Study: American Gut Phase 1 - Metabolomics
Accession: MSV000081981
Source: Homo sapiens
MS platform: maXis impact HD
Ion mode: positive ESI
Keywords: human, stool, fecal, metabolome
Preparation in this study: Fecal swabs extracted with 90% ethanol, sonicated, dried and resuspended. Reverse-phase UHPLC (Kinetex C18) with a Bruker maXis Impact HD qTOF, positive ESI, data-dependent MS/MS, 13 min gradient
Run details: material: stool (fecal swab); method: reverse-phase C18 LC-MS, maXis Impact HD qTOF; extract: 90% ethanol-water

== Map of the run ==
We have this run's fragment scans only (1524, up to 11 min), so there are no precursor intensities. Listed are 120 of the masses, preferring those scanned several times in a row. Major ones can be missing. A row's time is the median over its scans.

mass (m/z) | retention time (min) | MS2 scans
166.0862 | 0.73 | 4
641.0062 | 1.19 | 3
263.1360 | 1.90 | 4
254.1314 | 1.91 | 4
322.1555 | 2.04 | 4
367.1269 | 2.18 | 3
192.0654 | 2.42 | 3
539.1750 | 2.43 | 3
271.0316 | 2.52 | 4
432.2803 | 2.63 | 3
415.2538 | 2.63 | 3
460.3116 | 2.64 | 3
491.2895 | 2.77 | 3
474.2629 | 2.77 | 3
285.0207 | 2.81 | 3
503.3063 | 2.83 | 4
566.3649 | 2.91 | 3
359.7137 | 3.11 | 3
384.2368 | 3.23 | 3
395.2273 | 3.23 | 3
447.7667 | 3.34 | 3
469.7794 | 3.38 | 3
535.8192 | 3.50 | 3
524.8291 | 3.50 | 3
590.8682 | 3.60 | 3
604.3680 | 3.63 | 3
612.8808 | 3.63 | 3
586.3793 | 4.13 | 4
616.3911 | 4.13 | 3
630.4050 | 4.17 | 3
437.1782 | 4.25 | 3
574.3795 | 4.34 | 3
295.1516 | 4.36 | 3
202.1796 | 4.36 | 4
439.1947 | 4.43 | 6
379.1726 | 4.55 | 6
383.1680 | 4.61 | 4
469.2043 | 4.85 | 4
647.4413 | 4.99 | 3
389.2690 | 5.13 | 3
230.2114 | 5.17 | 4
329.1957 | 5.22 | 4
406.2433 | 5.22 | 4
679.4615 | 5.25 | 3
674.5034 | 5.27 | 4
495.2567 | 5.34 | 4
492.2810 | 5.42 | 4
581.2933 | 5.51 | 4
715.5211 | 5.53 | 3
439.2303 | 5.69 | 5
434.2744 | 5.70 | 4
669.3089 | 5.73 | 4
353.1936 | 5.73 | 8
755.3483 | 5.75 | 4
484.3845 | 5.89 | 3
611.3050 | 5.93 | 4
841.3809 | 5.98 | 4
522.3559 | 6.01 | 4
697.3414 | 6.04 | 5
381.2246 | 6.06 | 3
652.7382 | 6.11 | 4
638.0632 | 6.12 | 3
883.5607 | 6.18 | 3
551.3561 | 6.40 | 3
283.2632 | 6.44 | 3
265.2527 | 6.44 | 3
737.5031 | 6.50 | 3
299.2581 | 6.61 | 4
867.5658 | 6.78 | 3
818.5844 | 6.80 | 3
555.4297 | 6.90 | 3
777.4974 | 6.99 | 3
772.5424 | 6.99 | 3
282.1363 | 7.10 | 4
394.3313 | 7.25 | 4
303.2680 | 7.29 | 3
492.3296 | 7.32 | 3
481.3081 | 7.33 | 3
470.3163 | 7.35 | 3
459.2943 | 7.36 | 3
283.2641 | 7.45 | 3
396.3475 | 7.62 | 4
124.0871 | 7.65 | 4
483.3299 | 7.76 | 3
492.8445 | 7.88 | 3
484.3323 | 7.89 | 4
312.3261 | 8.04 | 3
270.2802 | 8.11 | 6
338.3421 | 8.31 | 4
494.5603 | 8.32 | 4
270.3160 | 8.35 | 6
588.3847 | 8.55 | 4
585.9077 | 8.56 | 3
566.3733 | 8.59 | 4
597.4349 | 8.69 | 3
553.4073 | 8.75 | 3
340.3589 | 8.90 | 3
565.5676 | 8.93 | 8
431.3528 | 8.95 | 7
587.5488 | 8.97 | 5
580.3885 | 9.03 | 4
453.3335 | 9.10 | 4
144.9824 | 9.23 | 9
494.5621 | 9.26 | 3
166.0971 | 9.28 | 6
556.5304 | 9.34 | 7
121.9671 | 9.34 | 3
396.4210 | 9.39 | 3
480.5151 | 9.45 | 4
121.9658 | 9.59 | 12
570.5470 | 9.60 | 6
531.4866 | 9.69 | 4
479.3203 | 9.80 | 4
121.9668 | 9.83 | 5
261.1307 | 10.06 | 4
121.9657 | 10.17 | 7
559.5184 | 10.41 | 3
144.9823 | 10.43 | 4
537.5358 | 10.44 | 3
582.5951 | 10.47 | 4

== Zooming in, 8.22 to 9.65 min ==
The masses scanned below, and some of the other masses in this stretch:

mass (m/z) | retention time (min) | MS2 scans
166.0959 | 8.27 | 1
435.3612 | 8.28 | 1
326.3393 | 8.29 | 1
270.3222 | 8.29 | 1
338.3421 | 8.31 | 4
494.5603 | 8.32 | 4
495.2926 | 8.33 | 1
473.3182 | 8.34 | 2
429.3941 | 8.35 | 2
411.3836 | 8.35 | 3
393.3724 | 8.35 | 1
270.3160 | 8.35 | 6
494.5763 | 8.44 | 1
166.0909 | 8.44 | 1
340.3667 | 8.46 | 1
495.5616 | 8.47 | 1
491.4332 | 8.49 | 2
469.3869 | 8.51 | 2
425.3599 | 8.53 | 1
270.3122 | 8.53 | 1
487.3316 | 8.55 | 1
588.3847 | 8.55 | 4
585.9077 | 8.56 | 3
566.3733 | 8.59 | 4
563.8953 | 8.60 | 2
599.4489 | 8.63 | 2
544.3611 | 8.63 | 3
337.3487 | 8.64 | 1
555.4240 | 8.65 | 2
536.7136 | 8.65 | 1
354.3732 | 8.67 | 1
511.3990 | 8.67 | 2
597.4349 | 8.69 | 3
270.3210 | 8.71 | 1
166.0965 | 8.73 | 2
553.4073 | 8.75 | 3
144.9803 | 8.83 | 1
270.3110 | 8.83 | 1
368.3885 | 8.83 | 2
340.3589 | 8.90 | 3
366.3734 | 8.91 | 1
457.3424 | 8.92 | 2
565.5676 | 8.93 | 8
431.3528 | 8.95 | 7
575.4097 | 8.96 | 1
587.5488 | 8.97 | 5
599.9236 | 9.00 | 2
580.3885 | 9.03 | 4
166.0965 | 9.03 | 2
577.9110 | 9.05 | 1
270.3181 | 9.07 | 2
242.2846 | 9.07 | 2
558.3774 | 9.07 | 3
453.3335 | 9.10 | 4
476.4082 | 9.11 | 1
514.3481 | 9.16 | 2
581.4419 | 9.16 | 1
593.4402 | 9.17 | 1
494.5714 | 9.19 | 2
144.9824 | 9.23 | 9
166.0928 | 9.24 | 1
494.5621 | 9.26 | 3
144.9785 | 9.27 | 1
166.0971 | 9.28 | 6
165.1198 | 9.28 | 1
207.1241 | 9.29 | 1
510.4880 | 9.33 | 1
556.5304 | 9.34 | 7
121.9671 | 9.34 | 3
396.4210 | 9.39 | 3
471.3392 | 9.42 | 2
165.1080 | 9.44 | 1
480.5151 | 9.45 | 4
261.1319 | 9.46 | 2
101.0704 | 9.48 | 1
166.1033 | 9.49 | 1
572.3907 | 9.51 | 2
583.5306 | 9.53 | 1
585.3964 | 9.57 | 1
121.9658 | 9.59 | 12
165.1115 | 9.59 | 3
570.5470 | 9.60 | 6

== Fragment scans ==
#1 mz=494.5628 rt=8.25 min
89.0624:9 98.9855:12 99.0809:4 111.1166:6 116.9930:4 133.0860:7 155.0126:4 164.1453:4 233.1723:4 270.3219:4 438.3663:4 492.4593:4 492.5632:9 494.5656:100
Ion formula probably C34H72N+. A better scan would help confirm this.

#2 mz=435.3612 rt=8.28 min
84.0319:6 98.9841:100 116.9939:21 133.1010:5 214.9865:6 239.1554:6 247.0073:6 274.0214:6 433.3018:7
[M+H]+ of C24H51O4P; best candidate, uncertain: Tris(2-ethylhexyl)phosphate, CCCCC(CC)COP(=O)(OCC(CC)CCCC)OCC(CC)CCCC. Likely class: Organic phosphoric acids and derivatives.
Peaks:
98.9841: H4O4P+
133.1010: C10H13+
Ranked candidates for C24H51O4P [M+H]+:
Tris(2-ethylhexyl)phosphate, CCCCC(CC)COP(=O)(OCC(CC)CCCC)OCC(CC)CCCC, p=0.65
dodecyl dihexyl phosphate, CCCCCCCCCCCCOP(=O)(OCCCCCC)OCCCCCC, p=0.05
other, p=0.30

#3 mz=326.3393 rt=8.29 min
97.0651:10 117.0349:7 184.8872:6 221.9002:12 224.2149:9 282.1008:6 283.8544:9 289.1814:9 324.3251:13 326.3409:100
Ion formula probably C21H44NO+. A better scan would help confirm this.

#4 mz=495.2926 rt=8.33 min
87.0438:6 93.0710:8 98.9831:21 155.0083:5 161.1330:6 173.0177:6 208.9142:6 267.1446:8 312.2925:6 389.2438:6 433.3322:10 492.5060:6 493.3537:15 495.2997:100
By mass alone: 161.1330 C12H17+, 87.0438 C4H7O2+.

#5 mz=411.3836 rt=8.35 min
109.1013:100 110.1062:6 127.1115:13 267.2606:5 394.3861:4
Likely formula C26H50O3 ([M+H]+, ion C26H51O3+). A better scan would help confirm this.
Peaks:
109.1013: C8H13+
127.1115: C8H15O+

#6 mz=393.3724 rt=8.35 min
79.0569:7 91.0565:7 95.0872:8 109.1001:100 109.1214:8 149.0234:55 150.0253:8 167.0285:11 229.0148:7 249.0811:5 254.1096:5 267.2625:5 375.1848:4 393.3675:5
Appears at about the same time as scan 5, and together they fit one molecule, C26H50O3, as [M+H]+ there and [M+H-H2O]+ here. So this ion is probably C26H49O2+.
Peaks:
109.1001: C8H13+
393.3675: C26H49O2+ precursor

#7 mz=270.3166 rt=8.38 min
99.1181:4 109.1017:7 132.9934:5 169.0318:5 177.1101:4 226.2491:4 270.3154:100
Ion formula probably C18H40N+. A better scan would help confirm this.

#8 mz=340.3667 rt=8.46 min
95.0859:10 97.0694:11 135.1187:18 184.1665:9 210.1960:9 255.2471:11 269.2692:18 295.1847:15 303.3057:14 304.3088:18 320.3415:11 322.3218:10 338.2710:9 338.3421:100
By mass alone: 95.0859 C7H11+.

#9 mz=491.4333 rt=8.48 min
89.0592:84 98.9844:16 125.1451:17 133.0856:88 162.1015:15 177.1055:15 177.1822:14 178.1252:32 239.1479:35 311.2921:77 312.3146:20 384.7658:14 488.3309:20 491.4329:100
The ion is C28H59O6+. A better scan would help confirm this.

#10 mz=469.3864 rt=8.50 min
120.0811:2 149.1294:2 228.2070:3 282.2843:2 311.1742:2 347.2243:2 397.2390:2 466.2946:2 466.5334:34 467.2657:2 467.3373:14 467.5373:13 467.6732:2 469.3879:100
Ion formula probably C26H54NaO5+. This ion alone may not settle the call.

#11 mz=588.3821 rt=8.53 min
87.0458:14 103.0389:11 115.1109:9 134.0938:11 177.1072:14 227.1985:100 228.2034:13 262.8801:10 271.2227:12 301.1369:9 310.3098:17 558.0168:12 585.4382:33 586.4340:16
By mass alone: 103.0389 C4H7O3+.

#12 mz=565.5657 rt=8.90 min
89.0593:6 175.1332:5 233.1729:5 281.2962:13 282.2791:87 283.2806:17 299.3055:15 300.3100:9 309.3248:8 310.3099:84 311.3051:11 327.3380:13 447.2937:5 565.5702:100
Tentative formulas, best first: C36H73N2O2+ 0.71. The first would be C36H72N2O2 as [M+H]+. If C36H73N2O2+: fragment formulas: 327.3380 C20H43N2O+, 311.3051 C19H39N2O+, 310.3099 C20H40NO+, 309.3248 C20H41N2+, 299.3055 C18H39N2O+, 282.2791 C18H36NO+, 281.2962 C18H37N2+.

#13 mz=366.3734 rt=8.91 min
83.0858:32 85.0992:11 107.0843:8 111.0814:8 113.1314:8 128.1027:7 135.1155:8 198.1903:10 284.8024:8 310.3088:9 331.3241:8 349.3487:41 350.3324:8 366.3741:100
Ion formula probably C24H48NO+.

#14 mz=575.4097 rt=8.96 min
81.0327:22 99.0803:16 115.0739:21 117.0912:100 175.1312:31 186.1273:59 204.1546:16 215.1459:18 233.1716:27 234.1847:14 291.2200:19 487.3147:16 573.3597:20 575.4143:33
By mass alone: 117.0912 C6H13O2+.

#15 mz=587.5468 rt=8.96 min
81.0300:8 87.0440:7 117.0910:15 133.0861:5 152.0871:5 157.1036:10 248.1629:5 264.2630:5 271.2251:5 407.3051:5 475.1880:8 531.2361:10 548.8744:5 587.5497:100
Ion formula probably C36H72N2NaO2+. This ion alone may not settle the call.

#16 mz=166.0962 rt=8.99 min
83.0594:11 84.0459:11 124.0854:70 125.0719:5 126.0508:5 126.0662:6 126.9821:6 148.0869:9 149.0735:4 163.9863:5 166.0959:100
Ion formula probably C8H12N3O+. A better scan would help confirm this.

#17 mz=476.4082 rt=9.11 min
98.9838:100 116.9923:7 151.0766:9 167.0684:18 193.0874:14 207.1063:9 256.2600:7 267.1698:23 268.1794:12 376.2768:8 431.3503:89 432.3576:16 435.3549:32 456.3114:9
Ion formula probably C30H54NO3+. A better scan would help confirm this. Some main peaks are unassigned, so the spectrum may be mixed.

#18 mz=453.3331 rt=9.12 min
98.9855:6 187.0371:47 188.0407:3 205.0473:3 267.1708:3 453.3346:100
Ion formula probably C30H45O3+. A better scan would help confirm this.

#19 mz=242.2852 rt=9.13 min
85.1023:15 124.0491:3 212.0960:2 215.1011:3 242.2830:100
Ion formula probably C16H36N+.

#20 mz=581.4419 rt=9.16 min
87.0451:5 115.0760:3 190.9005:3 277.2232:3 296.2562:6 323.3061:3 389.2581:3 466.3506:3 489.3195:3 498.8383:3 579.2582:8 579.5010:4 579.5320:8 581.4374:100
Ion formula probably C32H62NaO7+. This ion alone may not settle the call.

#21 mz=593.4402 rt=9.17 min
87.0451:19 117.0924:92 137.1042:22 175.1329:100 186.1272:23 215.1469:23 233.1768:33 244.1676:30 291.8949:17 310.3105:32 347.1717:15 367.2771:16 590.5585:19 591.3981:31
Ion formula probably C30H61N2O9+. A better scan would help confirm this.

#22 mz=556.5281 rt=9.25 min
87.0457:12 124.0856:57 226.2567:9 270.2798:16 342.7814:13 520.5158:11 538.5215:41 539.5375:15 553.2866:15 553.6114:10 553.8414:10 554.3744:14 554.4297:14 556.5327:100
The ion is C34H70NO4+. A better scan would help confirm this. Some main peaks are unassigned, so the spectrum may be mixed.

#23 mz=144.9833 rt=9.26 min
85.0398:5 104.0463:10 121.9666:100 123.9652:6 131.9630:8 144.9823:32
Ion formula probably C5H2N2NaS+. A better scan would help confirm this. Some main peaks are unassigned, so the spectrum may be mixed.

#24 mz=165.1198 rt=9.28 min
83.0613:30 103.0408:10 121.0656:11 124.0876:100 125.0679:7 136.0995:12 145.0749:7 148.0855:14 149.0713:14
Unassigned.

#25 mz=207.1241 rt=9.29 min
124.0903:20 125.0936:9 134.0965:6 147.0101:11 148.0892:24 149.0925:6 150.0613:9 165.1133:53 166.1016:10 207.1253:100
Mass differences fit C2H2O to 165.1133. By mass alone: 134.0965 C9H12N+.

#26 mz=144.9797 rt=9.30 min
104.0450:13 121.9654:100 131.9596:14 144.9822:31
Likely inorganic or metal-containing ion.

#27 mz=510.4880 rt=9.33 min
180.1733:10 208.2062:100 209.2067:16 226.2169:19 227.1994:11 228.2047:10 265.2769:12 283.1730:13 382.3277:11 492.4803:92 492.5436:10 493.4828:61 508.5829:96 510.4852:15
Likely formula C32H63NO3 ([M+H]+, ion C32H64NO3+).

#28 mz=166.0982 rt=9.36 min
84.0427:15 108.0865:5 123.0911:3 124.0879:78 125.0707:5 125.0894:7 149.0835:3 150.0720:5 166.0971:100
Ion formula probably C8H12N3O+. A better scan would help confirm this.

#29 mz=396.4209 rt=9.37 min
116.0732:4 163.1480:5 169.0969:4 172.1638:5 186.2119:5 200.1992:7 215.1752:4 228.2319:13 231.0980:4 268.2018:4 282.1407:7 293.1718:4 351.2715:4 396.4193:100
Ion formula probably C26H54NO+. A better scan would help confirm this.

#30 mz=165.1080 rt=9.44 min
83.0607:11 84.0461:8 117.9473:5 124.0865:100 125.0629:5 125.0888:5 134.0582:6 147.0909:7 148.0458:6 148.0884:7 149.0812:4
Unassigned.

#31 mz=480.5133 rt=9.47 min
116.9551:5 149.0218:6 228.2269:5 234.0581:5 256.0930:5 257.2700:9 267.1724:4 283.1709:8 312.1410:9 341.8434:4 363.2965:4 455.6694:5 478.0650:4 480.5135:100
Ion formula probably C32H66NO+. A better scan would help confirm this.

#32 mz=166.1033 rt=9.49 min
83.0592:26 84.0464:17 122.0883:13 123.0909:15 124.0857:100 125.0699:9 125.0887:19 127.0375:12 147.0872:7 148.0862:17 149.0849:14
No annotation.

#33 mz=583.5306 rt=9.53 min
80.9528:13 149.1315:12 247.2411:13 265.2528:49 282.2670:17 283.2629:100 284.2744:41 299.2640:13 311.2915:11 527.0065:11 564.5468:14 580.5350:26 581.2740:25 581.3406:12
The ion is C36H71O5+.

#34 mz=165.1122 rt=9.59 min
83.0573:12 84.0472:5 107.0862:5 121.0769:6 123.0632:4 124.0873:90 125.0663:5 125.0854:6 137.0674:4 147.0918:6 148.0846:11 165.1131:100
Mass differences fit NH3 to 148.0846.

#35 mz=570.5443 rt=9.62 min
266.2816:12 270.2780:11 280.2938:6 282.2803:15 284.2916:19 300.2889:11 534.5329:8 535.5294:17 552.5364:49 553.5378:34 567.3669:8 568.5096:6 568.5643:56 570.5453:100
Ion formula probably C35H72NO4+.

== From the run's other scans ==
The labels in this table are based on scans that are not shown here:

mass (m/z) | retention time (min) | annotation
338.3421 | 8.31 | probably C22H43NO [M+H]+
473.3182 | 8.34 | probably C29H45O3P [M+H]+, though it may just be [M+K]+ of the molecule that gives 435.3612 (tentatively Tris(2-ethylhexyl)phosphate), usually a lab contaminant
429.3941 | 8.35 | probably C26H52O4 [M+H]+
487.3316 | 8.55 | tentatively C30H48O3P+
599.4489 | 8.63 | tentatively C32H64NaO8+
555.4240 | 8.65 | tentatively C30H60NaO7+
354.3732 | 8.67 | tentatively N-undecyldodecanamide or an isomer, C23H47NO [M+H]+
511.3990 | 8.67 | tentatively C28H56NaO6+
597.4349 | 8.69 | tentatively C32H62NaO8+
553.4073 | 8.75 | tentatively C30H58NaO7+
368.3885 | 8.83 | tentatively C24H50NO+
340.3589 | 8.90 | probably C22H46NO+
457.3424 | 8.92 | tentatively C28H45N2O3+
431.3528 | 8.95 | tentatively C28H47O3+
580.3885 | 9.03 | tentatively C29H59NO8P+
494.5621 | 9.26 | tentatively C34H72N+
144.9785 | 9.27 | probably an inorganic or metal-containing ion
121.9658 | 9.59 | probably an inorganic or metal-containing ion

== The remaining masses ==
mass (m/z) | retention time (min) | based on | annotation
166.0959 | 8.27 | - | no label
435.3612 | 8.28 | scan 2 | tentatively Tris(2-ethylhexyl)phosphate, C24H51O4P [M+H]+, usually a lab contaminant
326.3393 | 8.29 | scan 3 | tentatively C21H44NO+
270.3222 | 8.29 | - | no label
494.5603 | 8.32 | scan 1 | tentatively C34H72N+
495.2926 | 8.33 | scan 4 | no label
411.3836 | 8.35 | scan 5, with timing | probably [M+H-H2O]+ of the molecule that gives 429.3941 (C26H52O4)
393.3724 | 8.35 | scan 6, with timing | probably [M+H-2H2O]+ of the molecule that gives 429.3941 (C26H52O4)
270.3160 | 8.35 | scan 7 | tentatively C18H40N+
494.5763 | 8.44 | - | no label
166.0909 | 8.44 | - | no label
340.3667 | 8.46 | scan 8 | no label
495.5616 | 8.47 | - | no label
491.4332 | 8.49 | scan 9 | probably C28H59O6+
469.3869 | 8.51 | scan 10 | tentatively C26H54NaO5+
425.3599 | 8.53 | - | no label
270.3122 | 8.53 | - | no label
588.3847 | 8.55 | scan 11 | no label
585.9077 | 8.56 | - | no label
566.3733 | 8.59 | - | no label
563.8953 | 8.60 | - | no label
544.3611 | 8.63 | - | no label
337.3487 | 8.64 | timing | probably [M+H-NH3]+ of the molecule that gives 354.3732 (tentatively N-undecyldodecanamide or an isomer)
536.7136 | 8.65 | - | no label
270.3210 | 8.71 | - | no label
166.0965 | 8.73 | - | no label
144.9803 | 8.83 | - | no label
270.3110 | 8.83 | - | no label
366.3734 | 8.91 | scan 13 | tentatively C24H48NO+
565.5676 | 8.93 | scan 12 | no label
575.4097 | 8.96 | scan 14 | no label
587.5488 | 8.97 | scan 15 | tentatively C36H72N2NaO2+
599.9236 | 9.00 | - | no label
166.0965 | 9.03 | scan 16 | tentatively C8H12N3O+
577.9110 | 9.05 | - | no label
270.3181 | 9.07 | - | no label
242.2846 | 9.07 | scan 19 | tentatively C16H36N+
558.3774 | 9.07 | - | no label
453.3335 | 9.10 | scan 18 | tentatively C30H45O3+
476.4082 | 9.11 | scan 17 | tentatively C30H54NO3+ (the spectrum may be mixed)
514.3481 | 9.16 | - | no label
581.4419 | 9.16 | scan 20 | tentatively C32H62NaO7+
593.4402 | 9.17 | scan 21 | tentatively C30H61N2O9+
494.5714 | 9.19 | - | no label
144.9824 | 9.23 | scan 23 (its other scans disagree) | tentatively C5H2N2NaS+ (the spectrum may be mixed)
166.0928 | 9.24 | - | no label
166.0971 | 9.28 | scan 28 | tentatively C8H12N3O+
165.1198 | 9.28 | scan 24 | no label
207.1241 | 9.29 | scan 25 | no label
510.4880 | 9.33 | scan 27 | probably C32H63NO3 [M+H]+
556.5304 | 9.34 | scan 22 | probably C34H70NO4+ (the spectrum may be mixed)
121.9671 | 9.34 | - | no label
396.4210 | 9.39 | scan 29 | tentatively C26H54NO+
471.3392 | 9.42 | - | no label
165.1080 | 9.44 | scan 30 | no label
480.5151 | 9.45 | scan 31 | tentatively C32H66NO+
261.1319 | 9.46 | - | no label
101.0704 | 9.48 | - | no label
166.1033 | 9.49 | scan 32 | no label
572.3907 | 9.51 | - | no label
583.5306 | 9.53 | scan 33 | probably C36H71O5+
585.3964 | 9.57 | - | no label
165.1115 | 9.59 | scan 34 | no label
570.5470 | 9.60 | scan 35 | tentatively C35H72NO4+

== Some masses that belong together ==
- At 8.35 min, 3 masses probably come from one molecule, C26H52O4: 429.3941 [M+H]+, 411.3836 [M+H-H2O]+ and 393.3724 [M+H-2H2O]+.
- At 8.67 min, 2 masses probably come from one molecule, tentatively N-undecyldodecanamide or an isomer (C23H47NO): 354.3732 [M+H]+ and 337.3487 [M+H-NH3]+.